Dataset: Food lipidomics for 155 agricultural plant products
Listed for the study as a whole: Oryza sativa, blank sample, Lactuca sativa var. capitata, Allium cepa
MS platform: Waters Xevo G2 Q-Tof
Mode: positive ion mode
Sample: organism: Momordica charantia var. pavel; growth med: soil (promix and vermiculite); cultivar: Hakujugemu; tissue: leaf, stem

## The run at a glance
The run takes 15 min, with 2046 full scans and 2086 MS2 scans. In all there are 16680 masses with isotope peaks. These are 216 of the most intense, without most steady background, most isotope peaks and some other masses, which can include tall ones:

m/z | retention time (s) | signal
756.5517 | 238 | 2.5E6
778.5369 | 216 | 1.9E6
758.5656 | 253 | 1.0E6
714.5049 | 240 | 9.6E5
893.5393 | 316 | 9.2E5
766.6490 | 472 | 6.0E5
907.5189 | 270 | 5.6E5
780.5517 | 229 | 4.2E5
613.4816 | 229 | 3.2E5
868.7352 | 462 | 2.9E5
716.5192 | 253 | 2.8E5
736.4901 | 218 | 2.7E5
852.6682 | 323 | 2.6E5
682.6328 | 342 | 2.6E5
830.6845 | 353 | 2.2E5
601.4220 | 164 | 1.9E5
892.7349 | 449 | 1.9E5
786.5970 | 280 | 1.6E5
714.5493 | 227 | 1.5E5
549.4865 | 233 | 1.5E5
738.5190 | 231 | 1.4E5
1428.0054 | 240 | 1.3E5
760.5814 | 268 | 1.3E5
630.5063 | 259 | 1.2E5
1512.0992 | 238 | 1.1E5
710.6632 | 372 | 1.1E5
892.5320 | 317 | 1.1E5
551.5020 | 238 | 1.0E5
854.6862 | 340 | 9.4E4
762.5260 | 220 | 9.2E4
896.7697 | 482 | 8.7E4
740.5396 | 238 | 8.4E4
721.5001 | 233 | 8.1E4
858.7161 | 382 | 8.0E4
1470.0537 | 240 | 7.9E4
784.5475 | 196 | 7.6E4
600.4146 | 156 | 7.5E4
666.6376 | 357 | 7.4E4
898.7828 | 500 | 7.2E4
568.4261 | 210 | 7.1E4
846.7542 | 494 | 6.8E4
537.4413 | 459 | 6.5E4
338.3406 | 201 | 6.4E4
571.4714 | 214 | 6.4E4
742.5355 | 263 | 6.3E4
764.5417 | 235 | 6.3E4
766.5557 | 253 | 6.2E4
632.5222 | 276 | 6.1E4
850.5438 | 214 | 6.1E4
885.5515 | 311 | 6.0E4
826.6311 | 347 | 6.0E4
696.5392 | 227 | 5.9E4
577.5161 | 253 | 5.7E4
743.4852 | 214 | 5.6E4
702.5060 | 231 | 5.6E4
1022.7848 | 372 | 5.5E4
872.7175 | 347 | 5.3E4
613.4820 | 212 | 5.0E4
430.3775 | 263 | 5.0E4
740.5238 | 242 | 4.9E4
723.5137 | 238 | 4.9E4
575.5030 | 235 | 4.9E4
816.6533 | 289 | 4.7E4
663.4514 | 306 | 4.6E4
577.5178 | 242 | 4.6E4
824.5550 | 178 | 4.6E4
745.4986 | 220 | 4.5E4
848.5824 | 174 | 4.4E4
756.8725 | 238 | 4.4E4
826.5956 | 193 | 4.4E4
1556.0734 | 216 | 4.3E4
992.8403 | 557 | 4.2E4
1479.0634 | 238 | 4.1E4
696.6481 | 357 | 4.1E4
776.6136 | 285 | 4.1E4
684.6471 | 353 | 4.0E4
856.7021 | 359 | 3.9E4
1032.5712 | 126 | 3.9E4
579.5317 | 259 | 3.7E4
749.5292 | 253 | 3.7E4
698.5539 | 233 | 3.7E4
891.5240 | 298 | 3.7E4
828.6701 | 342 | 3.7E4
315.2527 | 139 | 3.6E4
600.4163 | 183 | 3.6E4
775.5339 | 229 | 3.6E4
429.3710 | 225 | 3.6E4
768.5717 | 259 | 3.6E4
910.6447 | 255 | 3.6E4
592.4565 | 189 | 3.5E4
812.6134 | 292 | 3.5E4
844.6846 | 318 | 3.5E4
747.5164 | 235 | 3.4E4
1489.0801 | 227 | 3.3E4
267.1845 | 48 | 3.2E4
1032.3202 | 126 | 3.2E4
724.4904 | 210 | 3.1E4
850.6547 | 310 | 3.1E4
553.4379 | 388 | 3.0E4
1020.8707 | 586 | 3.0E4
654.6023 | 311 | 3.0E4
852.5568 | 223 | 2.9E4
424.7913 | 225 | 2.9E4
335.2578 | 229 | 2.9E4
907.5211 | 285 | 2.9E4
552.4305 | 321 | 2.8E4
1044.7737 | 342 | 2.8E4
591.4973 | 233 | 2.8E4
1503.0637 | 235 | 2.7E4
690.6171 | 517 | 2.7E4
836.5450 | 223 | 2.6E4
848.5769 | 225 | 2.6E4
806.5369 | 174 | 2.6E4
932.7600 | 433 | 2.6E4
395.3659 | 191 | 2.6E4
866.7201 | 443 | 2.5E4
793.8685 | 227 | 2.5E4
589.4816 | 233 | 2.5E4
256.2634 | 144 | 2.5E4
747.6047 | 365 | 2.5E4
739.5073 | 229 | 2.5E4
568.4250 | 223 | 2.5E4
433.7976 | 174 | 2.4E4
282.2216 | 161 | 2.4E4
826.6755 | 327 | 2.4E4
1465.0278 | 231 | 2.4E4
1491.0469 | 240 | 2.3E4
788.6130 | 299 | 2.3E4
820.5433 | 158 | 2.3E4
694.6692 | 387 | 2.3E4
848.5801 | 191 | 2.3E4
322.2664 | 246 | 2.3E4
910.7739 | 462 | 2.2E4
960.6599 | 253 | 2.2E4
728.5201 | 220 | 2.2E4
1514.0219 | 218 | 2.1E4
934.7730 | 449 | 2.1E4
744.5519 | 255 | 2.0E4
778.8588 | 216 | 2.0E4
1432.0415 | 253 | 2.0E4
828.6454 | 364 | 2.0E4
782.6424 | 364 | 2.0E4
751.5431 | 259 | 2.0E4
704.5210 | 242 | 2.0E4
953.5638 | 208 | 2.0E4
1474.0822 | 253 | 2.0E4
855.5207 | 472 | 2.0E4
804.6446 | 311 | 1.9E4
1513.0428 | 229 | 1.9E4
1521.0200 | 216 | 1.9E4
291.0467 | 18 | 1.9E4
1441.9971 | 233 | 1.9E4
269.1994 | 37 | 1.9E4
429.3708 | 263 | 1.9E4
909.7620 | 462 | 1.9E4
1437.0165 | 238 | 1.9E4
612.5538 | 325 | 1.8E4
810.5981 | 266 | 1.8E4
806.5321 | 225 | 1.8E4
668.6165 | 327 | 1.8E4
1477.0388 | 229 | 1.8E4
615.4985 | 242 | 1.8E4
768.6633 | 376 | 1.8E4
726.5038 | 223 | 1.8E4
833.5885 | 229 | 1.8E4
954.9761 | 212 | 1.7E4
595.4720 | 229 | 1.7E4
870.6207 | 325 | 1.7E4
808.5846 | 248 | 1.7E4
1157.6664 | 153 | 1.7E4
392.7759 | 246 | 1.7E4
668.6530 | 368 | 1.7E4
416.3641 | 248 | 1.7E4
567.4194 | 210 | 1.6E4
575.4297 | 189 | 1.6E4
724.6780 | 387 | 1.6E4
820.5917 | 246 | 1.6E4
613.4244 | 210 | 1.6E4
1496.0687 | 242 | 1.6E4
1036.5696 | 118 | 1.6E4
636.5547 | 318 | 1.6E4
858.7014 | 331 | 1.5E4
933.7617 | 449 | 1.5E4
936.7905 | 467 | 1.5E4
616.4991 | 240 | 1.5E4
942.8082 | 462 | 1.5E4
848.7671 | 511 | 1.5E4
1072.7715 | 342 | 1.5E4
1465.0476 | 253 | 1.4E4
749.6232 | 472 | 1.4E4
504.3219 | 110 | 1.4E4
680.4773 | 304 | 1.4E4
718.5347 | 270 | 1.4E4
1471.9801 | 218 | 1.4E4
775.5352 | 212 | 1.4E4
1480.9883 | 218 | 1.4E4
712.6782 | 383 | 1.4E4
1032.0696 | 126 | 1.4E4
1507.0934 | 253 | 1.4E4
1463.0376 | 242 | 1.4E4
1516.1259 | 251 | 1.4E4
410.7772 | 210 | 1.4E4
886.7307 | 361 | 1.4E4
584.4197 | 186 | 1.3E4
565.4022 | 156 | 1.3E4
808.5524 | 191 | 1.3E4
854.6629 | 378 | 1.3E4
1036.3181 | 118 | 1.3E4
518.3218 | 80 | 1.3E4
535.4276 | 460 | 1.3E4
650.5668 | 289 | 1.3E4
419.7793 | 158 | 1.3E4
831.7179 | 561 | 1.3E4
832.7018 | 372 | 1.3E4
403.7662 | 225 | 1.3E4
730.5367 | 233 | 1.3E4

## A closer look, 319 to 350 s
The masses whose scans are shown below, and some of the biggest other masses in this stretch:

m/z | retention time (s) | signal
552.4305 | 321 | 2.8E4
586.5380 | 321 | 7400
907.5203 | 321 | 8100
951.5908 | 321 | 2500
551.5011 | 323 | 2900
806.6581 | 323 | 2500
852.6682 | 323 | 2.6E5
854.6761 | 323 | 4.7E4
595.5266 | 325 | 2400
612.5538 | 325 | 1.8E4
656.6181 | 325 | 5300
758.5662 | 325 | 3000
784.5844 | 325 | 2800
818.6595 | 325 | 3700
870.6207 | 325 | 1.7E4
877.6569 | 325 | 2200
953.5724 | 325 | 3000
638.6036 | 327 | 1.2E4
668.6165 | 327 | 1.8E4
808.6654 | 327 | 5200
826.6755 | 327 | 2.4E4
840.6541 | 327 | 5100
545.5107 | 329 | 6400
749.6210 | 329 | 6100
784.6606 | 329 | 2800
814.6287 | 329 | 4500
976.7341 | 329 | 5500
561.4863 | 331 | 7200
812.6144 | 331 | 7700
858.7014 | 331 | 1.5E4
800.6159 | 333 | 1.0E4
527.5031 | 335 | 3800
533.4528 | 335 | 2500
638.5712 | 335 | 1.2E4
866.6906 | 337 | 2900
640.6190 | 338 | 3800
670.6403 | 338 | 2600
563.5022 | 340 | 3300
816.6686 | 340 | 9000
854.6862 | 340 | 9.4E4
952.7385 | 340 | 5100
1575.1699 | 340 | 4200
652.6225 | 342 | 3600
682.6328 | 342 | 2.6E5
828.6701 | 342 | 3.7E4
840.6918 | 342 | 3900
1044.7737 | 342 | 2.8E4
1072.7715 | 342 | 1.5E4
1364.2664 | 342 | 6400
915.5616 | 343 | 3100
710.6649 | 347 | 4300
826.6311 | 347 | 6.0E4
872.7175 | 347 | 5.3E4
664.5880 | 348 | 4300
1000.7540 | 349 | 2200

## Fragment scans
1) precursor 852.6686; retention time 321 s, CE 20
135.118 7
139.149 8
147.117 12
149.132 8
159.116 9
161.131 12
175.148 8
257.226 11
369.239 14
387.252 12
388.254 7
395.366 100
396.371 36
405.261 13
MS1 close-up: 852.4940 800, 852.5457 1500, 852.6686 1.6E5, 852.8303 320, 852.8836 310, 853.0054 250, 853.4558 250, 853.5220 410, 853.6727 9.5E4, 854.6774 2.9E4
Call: Likely 18:3-Glc-Stigmasterol, CCC=CCC=CCC=CCCCCCCCC(=O)OCC1OC(OC2CCC3(C)C(=CCC4C3CCC3(C)C(C(C)C=CC(CC)C(C)C)CCC43)C2)C(O)C(O)C1O or a close isomer (C53H86O7, [M+NH4]+). Confidence 0.75. Likely class: Steroids and steroid derivatives.
Peak formulas, by exact mass:
  135.118: C10H15+
  139.149: C10H19+
  147.117: C11H15+
  149.132: C11H17+
  159.116: C12H15+
  161.131: C12H17+
  175.148: C13H19+
  257.226: C19H29+
  369.239: C24H33O3+
  387.252: C24H35O4+
  395.366: C29H47+
Candidates for C53H86O7 [M+NH4]+, with the chance of each:
  18:3-Glc-Stigmasterol, CCC=CCC=CCC=CCCCCCCCC(=O)OCC1OC(OC2CCC3(C)C(=CCC4C3CCC3(C)C(C(C)C=CC(CC)C(C)C)CCC43)C2)C(O)C(O)C1O 0.22
  not listed 0.78

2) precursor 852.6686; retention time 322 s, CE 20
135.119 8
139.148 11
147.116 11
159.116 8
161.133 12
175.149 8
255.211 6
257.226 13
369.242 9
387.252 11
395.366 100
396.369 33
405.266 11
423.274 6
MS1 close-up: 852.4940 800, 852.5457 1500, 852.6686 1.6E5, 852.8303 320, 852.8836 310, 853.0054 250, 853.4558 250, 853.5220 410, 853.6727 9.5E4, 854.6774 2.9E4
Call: Likely 18:3-Glc-Stigmasterol, CCC=CCC=CCC=CCCCCCCCC(=O)OCC1OC(OC2CCC3(C)C(=CCC4C3CCC3(C)C(C(C)C=CC(CC)C(C)C)CCC43)C2)C(O)C(O)C1O or a close isomer (C53H86O7, [M+NH4]+). Confidence 0.80. Likely class: Steroids and steroid derivatives.
Peak formulas, by exact mass:
  139.148: C10H19+
  147.116: C11H15+
  159.116: C12H15+
  161.133: C12H17+
  175.149: C13H19+
  255.211: C19H27+
  257.226: C19H29+
  369.242: C24H33O3+
  387.252: C24H35O4+
  395.366: C29H47+
  423.274: C24H39O6+
Candidates for C53H86O7 [M+NH4]+, with the chance of each:
  18:3-Glc-Stigmasterol, CCC=CCC=CCC=CCCCCCCCC(=O)OCC1OC(OC2CCC3(C)C(=CCC4C3CCC3(C)C(C(C)C=CC(CC)C(C)C)CCC43)C2)C(O)C(O)C1O 0.11
  not listed 0.89

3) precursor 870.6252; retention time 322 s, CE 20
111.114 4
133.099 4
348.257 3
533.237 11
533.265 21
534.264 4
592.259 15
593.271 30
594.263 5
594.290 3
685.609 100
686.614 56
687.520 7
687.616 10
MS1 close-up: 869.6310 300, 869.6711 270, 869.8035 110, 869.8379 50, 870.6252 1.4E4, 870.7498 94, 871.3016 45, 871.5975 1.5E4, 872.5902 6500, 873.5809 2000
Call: phosphatidylserine; PS 42:3; C48H88NO10P; [M+H]+.

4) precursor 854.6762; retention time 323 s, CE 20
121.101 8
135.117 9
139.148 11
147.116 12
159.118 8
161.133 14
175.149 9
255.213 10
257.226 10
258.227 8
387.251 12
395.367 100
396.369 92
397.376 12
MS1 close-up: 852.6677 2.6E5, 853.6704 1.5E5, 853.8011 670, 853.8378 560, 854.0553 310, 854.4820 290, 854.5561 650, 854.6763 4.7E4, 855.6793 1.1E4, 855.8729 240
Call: Tentatively 18:3-Glc-Stigmasterol, CCC=CCC=CCC=CCCCCCCCC(=O)OCC1OC(OC2CCC3(C)C(=CCC4C3CCC3(C)C(C(C)C=CC(CC)C(C)C)CCC43)C2)C(O)C(O)C1O or a related isomer (C53H86O7, [M+NH4]+). What was isolated is the M+2 isotope of that ion. Confidence 0.63.

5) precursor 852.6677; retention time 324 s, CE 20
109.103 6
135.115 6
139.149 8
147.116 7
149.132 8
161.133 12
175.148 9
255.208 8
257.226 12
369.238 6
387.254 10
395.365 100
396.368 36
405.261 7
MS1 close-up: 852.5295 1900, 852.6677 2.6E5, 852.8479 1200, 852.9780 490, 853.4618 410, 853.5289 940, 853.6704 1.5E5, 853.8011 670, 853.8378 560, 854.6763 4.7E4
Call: Likely 18:3-Glc-Stigmasterol, CCC=CCC=CCC=CCCCCCCCC(=O)OCC1OC(OC2CCC3(C)C(=CCC4C3CCC3(C)C(C(C)C=CC(CC)C(C)C)CCC43)C2)C(O)C(O)C1O or a close isomer (C53H86O7, [M+NH4]+). Confidence 0.80. Likely class: Steroids and steroid derivatives.
Peak formulas, by exact mass:
  109.103: C8H13+
  135.115: C10H15+
  139.149: C10H19+
  147.116: C11H15+
  149.132: C11H17+
  161.133: C12H17+
  175.148: C13H19+
  255.208: C19H27+
  257.226: C19H29+
  387.254: C24H35O4+
  395.365: C29H47+
Candidates for C53H86O7 [M+NH4]+, with the chance of each:
  18:3-Glc-Stigmasterol, CCC=CCC=CCC=CCCCCCCCC(=O)OCC1OC(OC2CCC3(C)C(=CCC4C3CCC3(C)C(C(C)C=CC(CC)C(C)C)CCC43)C2)C(O)C(O)C1O 0.11
  not listed 0.89

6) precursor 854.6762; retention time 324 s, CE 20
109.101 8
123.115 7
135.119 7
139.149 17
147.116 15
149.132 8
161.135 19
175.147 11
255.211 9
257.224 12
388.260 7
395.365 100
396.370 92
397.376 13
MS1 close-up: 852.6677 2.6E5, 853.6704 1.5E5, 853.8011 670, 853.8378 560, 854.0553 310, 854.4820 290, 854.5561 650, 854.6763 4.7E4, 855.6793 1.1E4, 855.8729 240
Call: Likely formula C53H86O7 ([M+NH4]+, ion C53H90NO7+). Confidence 0.80. Likely class: Steroids and steroid derivatives. What was isolated is the M+2 isotope of that ion.

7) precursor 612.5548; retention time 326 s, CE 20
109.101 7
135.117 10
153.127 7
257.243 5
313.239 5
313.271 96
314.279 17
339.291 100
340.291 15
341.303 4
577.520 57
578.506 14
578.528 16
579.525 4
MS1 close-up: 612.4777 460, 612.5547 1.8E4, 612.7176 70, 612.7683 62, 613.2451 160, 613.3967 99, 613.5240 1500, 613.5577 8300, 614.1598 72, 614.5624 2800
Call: Fragments are those of a diacylglycerol. Mass fits DG 16:0_18:1, C37H70O5, as [M+NH4]+.
Peak formulas, by exact mass:
  109.101: C8H13+
  135.117: C10H15+
  153.127: C10H17O+
  313.239: C18H33O4+
  313.271: C19H37O3+
  339.291: C21H39O3+
  341.303: C21H41O3+
  577.520: C37H69O4+

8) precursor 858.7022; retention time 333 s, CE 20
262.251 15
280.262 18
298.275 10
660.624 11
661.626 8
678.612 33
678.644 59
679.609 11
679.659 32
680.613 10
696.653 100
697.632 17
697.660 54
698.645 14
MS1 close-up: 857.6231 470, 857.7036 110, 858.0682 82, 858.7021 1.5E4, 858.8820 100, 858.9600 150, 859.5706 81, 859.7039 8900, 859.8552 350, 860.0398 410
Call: Likely formula C49H95NO10 ([M+H]+, ion C49H96NO10+). Confidence 0.90. Likely class: Sphingolipids.
Peak formulas, by exact mass:
  262.251: C18H32N+
  280.262: C18H34NO+
  298.275: C18H36NO2+
  660.624: C43H82NO3+
  661.626: C47H81O+
  678.612: C46H80NO2+
  678.644: C43H84NO4+
  679.659: C44H87O4+
  680.613: C42H82NO5+
  696.653: C43H86NO5+
  697.632: C43H85O6+
  698.645: C46H84NO3+

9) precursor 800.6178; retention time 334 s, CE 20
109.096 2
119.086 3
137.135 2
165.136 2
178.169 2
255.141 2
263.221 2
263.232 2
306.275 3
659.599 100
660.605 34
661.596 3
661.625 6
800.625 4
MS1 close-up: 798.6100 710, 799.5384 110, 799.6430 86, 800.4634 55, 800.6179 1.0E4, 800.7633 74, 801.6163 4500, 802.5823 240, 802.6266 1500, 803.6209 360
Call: Fragments are those of a phosphatidylethanolamine. Mass fits PE 40:2, C45H86NO8P, as [M+H]+.
Peak formulas, by exact mass:
  659.599: C43H79O4+
  800.625: C45H87NO8P+ (precursor)

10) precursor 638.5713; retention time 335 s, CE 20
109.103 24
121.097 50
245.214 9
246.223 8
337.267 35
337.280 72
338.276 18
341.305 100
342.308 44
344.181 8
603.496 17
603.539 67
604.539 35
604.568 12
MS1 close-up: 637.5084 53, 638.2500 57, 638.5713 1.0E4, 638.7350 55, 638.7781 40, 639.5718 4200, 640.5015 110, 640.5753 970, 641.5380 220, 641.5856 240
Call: Composition C39H76NO5+; not identified further. Confidence 0.99. Likely class: Glycerolipids.
Peak formulas, by exact mass:
  246.223: C17H28N+
  341.305: C21H41O3+
  603.539: C39H71O4+

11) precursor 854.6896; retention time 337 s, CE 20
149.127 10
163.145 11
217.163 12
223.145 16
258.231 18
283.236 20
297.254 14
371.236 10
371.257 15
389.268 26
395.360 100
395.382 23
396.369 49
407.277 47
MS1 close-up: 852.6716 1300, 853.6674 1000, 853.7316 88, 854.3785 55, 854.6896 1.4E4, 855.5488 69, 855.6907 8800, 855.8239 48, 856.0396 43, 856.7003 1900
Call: Composition C53H92NO7+; not identified further. A better scan would help confirm this. Much of the strong signal is not assigned to this ion.

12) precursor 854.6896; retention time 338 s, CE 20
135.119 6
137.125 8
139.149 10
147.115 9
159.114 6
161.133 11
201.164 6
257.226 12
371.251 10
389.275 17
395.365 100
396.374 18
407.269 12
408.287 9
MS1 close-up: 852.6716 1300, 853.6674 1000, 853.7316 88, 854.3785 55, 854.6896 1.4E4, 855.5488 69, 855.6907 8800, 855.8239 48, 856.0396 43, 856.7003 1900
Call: Likely formula C53H88O7 ([M+NH4]+, ion C53H92NO7+). Confidence 0.94. Likely class: Steroids and steroid derivatives.
Peak formulas, by exact mass:
  135.119: C10H15+
  139.149: C10H19+
  147.115: C11H15+
  161.133: C12H17+
  201.164: C15H21+
  257.226: C19H29+
  395.365: C29H47+
Candidates for C53H88O7 [M+NH4]+, with the chance of each:
  CC=C(CCC(C)C1CCC2C3CC=C4CC(OC5OC(COC(=O)CCCCCCCC=CCC=CCCCCC)C(O)C(O)C5O)CCC4(C)C3CCC12C)C(C)C 0.15
  not listed 0.85

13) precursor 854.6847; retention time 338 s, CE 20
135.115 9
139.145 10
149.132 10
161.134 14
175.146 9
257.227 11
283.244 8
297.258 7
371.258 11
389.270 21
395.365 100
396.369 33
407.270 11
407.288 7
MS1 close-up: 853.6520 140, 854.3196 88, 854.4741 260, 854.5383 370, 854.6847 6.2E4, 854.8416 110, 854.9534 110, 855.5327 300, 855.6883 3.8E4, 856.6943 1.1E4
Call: Likely formula C53H88O7 ([M+NH4]+, ion C53H92NO7+). Confidence 0.96.
Peak formulas, by exact mass:
  135.115: C10H15+
  149.132: C11H17+
  161.134: C12H17+
  175.146: C13H19+
  257.227: C19H29+
  283.244: C21H31+
  297.258: C22H33+
  371.258: C24H35O3+
  389.270: C24H37O4+
  395.365: C29H47+
  407.270: C31H35+
Candidates for C53H88O7 [M+NH4]+, with the chance of each:
  CC=C(CCC(C)C1CCC2C3CC=C4CC(OC5OC(COC(=O)CCCCCCCC=CCC=CCCCCC)C(O)C(O)C5O)CCC4(C)C3CCC12C)C(C)C 0.15
  not listed 0.85

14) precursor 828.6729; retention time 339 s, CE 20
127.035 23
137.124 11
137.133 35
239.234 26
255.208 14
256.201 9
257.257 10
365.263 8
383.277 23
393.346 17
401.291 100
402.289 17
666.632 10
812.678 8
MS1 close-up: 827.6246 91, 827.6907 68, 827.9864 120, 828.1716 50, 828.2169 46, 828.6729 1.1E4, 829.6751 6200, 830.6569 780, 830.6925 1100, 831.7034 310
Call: Likely formula C51H86O7 ([M+NH4]+, ion C51H90NO7+). A better scan would help confirm this. Confidence 0.86.
Peak formulas, by exact mass:
  137.133: C10H17+
  255.208: C19H27+
  401.291: C22H41O6+
  402.289: C21H40NO6+
Candidates for C51H86O7 [M+NH4]+, with the chance of each:
  C=C(C)C(C=CC(C)C1CCC2C3CC=C4CC(OC5OC(COC(=O)CCCCCCCCCCCCCCC)C(O)C(O)C5O)CCC4(C)C3CCC12C)CC 0.42
  not listed 0.58

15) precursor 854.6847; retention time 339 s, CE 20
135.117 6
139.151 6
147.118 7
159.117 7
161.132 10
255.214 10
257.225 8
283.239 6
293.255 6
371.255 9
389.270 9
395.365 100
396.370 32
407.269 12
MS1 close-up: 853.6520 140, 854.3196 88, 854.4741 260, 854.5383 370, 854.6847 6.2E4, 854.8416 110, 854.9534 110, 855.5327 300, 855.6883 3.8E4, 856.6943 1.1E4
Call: Likely formula C53H88O7 ([M+NH4]+, ion C53H92NO7+). Confidence 0.95. Likely class: Steroids and steroid derivatives.
Peak formulas, by exact mass:
  135.117: C10H15+
  147.118: C11H15+
  159.117: C12H15+
  161.132: C12H17+
  257.225: C19H29+
  283.239: C21H31+
  371.255: C24H35O3+
  389.270: C24H37O4+
  395.365: C29H47+
  407.269: C31H35+
Candidates for C53H88O7 [M+NH4]+, with the chance of each:
  CC=C(CCC(C)C1CCC2C3CC=C4CC(OC5OC(COC(=O)CCCCCCCC=CCC=CCCCCC)C(O)C(O)C5O)CCC4(C)C3CCC12C)C(C)C 0.15
  not listed 0.85

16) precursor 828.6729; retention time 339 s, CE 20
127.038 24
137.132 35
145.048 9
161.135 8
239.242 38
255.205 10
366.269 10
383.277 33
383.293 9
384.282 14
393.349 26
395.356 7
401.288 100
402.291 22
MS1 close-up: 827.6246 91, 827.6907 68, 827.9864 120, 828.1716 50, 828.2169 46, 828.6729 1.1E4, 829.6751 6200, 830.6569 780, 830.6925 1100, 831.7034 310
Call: Likely formula C51H86O7 ([M+NH4]+, ion C51H90NO7+). Confidence 0.86. Likely class: Steroids and steroid derivatives. A better scan would help confirm this.
Peak formulas, by exact mass:
  127.038: C6H7O3+
  137.132: C10H17+
  145.048: C6H9O4+
  383.293: C26H39O2+
  393.349: C29H45+
Candidates for C51H86O7 [M+NH4]+, with the chance of each:
  C=C(C)C(C=CC(C)C1CCC2C3CC=C4CC(OC5OC(COC(=O)CCCCCCCCCCCCCCC)C(O)C(O)C5O)CCC4(C)C3CCC12C)CC 0.42
  not listed 0.58

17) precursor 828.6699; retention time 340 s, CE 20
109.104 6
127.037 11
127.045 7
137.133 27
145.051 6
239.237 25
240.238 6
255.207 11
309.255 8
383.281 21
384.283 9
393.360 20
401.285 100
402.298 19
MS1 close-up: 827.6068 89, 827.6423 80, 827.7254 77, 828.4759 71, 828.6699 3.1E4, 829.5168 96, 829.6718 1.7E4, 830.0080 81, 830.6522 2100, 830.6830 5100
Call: Likely formula C51H86O7 ([M+NH4]+, ion C51H90NO7+). Confidence 0.86. Likely class: Steroids and steroid derivatives. A better scan would help confirm this.
Peak formulas, by exact mass:
  127.037: C6H7O3+
  137.133: C10H17+
  145.051: C6H9O4+
  239.237: C16H31O+
  309.255: C23H33+
  383.281: C22H39O5+
  401.285: C29H37O+
  402.298: C25H40NO3+
Candidates for C51H86O7 [M+NH4]+, with the chance of each:
  C=C(C)C(C=CC(C)C1CCC2C3CC=C4CC(OC5OC(COC(=O)CCCCCCCCCCCCCCC)C(O)C(O)C5O)CCC4(C)C3CCC12C)CC 0.42
  not listed 0.58

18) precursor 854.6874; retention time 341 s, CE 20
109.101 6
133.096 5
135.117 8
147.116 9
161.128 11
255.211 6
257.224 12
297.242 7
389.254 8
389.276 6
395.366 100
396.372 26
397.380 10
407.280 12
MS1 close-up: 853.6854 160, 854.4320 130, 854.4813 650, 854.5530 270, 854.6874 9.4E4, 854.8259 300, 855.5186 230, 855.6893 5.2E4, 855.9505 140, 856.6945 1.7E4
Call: Likely formula C53H88O7 ([M+NH4]+, ion C53H92NO7+). Confidence 0.95. Likely class: Steroids and steroid derivatives.
Peak formulas, by exact mass:
  109.101: C8H13+
  135.117: C10H15+
  147.116: C11H15+
  255.211: C19H27+
  257.224: C19H29+
  297.242: C18H33O3+
  389.254: C20H37O7+
  395.366: C29H47+
  397.380: C29H49+
  407.280: C24H39O5+
Candidates for C53H88O7 [M+NH4]+, with the chance of each:
  CC=C(CCC(C)C1CCC2C3CC=C4CC(OC5OC(COC(=O)CCCCCCCC=CCC=CCCCCC)C(O)C(O)C5O)CCC4(C)C3CCC12C)C(C)C 0.15
  not listed 0.85

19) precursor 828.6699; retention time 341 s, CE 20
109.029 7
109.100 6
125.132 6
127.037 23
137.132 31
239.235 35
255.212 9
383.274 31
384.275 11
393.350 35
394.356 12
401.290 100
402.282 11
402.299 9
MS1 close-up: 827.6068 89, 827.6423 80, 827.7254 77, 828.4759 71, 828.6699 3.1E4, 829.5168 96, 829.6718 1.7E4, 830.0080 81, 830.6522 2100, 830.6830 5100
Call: Likely formula C51H86O7 ([M+NH4]+, ion C51H90NO7+). Confidence 0.92. Likely class: Steroids and steroid derivatives.
Peak formulas, by exact mass:
  109.029: C6H5O2+
  109.100: C8H13+
  125.132: C9H17+
  127.037: C6H7O3+
  137.132: C10H17+
  239.235: C16H31O+
  255.212: C19H27+
  383.274: C29H35+
  393.350: C29H45+
  401.290: C22H41O6+
  402.299: C25H40NO3+
Candidates for C51H86O7 [M+NH4]+, with the chance of each:
  C=C(C)C(C=CC(C)C1CCC2C3CC=C4CC(OC5OC(COC(=O)CCCCCCCCCCCCCCC)C(O)C(O)C5O)CCC4(C)C3CCC12C)CC 0.49
  not listed 0.51

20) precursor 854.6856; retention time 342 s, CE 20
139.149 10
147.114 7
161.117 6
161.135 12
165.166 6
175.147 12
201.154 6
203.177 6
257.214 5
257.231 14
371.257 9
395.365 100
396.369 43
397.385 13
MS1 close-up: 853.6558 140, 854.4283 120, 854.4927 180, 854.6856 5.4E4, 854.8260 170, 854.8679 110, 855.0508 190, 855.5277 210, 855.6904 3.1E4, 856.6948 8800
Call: Likely formula C53H88O7 ([M+NH4]+, ion C53H92NO7+). Confidence 0.93. Likely class: Steroids and steroid derivatives.
Peak formulas, by exact mass:
  139.149: C10H19+
  161.117: C8H17O3+
  175.147: C13H19+
  371.257: C24H35O3+
  395.365: C29H47+
  397.385: C29H49+
Candidates for C53H88O7 [M+NH4]+, with the chance of each:
  CC=C(CCC(C)C1CCC2C3CC=C4CC(OC5OC(COC(=O)CCCCCCCC=CCC=CCCCCC)C(O)C(O)C5O)CCC4(C)C3CCC12C)C(C)C 0.15
  not listed 0.85

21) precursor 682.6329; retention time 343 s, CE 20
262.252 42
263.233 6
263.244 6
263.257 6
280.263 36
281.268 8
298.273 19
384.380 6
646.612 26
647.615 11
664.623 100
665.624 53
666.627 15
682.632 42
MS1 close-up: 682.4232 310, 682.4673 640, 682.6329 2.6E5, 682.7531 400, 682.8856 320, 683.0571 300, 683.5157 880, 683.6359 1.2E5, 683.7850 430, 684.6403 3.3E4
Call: Likely formula C42H83NO5 ([M+H]+, ion C42H84NO5+). Confidence 0.99. Likely class: Sphingolipids.
Peak formulas, by exact mass:
  262.252: C18H32N+
  280.263: C18H34NO+
  298.273: C18H36NO2+
  384.380: C24H50NO2+
  646.612: C42H80NO3+
  664.623: C42H82NO4+
  682.632: C42H84NO5+ (precursor)

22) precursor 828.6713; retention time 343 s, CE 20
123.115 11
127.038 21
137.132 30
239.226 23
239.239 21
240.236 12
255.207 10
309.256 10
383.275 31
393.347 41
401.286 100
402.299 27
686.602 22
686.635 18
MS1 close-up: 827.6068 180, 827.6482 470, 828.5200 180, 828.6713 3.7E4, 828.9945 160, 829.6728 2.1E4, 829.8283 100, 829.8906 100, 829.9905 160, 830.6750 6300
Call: Composition C51H90NO7+; not identified further. Confidence 0.93. Likely class: Steroids and steroid derivatives. A better scan would help confirm this.
Peak formulas, by exact mass:
  123.115: C9H15+
  127.038: C6H7O3+
  137.132: C10H17+
  239.239: C16H31O+
  309.256: C23H33+
  393.347: C29H45+
  402.299: C25H40NO3+

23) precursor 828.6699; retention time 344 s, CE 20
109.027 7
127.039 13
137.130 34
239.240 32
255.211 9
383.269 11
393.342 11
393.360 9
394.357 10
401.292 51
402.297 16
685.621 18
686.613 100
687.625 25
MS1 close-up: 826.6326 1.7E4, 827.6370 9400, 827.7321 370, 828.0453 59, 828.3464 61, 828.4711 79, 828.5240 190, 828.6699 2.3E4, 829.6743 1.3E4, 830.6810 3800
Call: Composition C51H90NO7+; not identified further. Confidence 0.93. Likely class: Steroids and steroid derivatives. A better scan would help confirm this.
Peak formulas, by exact mass:
  109.027: C6H5O2+
  127.039: C6H7O3+
  255.211: C19H27+
  383.269: C29H35+
  401.292: C22H41O6+
  686.613: C44H80NO4+
  687.625: C45H83O4+

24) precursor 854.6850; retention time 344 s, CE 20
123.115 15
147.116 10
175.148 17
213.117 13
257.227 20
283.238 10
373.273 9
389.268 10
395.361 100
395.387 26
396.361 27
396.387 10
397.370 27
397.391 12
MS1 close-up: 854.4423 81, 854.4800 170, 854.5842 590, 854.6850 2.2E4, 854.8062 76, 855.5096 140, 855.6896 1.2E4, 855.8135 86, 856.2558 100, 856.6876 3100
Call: Composition C53H92NO7+; not identified further. Confidence 0.96. Likely class: Steroids and steroid derivatives. A better scan would help confirm this.
Peak formulas, by exact mass:
  123.115: C9H15+
  147.116: C11H15+
  175.148: C13H19+
  257.227: C19H29+
  373.273: C24H37O3+
  389.268: C24H37O4+
  395.387: C26H51O2+
  396.361: C28H46N+
  396.387: C25H50NO2+
  397.370: C25H49O3+

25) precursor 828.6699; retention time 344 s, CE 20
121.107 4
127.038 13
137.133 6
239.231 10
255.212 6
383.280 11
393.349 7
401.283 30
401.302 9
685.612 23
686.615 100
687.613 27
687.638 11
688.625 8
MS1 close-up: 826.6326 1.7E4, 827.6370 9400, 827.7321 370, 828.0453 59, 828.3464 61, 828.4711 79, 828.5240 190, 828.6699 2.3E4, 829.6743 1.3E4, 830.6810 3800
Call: Composition C51H90NO7+; not identified further. Confidence 0.93. Likely class: Steroids and steroid derivatives. A better scan would help confirm this.
Peak formulas, by exact mass:
  127.038: C6H7O3+
  137.133: C10H17+
  255.212: C19H27+
  383.280: C22H39O5+
  393.349: C29H45+
  401.283: C29H37O+
  401.302: C26H41O3+
  685.612: C45H81O4+
  686.615: C44H80NO4+
  688.625: C44H82NO4+

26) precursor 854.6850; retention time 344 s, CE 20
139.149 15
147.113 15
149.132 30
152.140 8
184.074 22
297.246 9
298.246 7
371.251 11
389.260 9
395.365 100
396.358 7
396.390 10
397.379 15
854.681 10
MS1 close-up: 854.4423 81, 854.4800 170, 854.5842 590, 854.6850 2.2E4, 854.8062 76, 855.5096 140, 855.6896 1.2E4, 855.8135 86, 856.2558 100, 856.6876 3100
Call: Best ion formula, uncertain: C53H92NO7+. Confidence 0.84.
Peak formulas, by exact mass:
  139.149: C10H19+
  149.132: C11H17+
  395.365: C29H47+
  397.379: C29H49+
  854.681: C53H92NO7+ (precursor)

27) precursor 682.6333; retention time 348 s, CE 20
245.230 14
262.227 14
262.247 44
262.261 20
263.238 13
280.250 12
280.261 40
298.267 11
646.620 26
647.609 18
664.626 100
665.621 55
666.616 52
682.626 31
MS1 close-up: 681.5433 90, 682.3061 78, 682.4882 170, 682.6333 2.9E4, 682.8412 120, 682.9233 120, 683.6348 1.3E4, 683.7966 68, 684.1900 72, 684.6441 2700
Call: Likely formula C42H83NO5 ([M+H]+, ion C42H84NO5+). A better scan would help confirm this. Confidence 0.70.
Peak formulas, by exact mass:
  263.238: C18H31O+
  280.261: C18H34NO+
  646.620: C42H80NO3+
  664.626: C42H82NO4+

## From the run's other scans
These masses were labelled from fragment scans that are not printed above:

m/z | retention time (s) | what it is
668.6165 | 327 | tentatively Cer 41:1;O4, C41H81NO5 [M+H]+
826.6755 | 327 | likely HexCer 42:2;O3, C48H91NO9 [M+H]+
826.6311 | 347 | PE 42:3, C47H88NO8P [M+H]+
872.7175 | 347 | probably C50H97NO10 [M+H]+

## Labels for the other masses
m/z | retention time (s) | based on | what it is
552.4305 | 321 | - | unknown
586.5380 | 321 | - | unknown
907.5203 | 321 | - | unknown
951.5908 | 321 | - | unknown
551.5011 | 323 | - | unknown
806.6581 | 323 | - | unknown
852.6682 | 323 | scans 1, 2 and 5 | likely 18:3-Glc-Stigmasterol or an isomer, C53H86O7 [M+NH4]+
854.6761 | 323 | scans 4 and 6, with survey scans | probably an isotope peak of 852.6682
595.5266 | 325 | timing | probably [M+H]+ of the molecule that gives 612.5538 (DG 16:0_18:1)
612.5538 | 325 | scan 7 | DG 16:0_18:1, C37H70O5 [M+NH4]+
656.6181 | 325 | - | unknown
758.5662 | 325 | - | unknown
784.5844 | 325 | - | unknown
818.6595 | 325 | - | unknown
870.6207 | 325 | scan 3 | PS 42:3, C48H88NO10P [M+H]+
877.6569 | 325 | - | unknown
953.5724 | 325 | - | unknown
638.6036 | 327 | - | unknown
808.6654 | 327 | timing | probably [M+H-H2O]+ of the molecule that gives 826.6755 (likely HexCer 42:2;O3)
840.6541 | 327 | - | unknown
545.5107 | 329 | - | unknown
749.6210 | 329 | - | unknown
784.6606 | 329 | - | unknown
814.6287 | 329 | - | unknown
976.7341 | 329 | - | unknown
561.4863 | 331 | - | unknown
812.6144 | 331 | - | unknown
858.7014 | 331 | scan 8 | probably C49H95NO10 [M+H]+
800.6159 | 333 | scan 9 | PE 40:2, C45H86NO8P [M+H]+
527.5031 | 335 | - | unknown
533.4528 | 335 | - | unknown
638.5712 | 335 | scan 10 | C39H76NO5+
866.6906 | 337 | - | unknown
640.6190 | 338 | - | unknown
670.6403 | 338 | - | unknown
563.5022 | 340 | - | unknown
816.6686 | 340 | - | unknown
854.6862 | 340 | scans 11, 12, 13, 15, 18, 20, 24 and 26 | probably C53H88O7 [M+NH4]+
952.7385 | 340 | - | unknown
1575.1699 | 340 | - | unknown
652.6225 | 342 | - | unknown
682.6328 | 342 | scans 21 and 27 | probably C42H83NO5 [M+H]+
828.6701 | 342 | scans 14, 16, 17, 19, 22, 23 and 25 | probably C51H86O7 [M+NH4]+
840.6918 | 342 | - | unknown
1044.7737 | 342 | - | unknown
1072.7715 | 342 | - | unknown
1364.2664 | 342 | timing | probably [2M+H]+ of the molecule that gives 682.6328 (C42H83NO5)
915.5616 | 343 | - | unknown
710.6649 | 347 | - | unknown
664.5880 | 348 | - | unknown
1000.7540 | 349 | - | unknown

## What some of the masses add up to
- At 325 s, 2 masses probably come from one molecule, DG 16:0_18:1 (C37H70O5): 612.5538 [M+NH4]+ and 595.5266 [M+H]+.
- At 327 s, 2 masses probably come from one molecule, likely HexCer 42:2;O3 (C48H91NO9): 826.6755 [M+H]+ and 808.6654 [M+H-H2O]+.
- At 342 s, 2 masses probably come from one molecule, C42H83NO5: 682.6328 [M+H]+ and 1364.2664 [2M+H]+.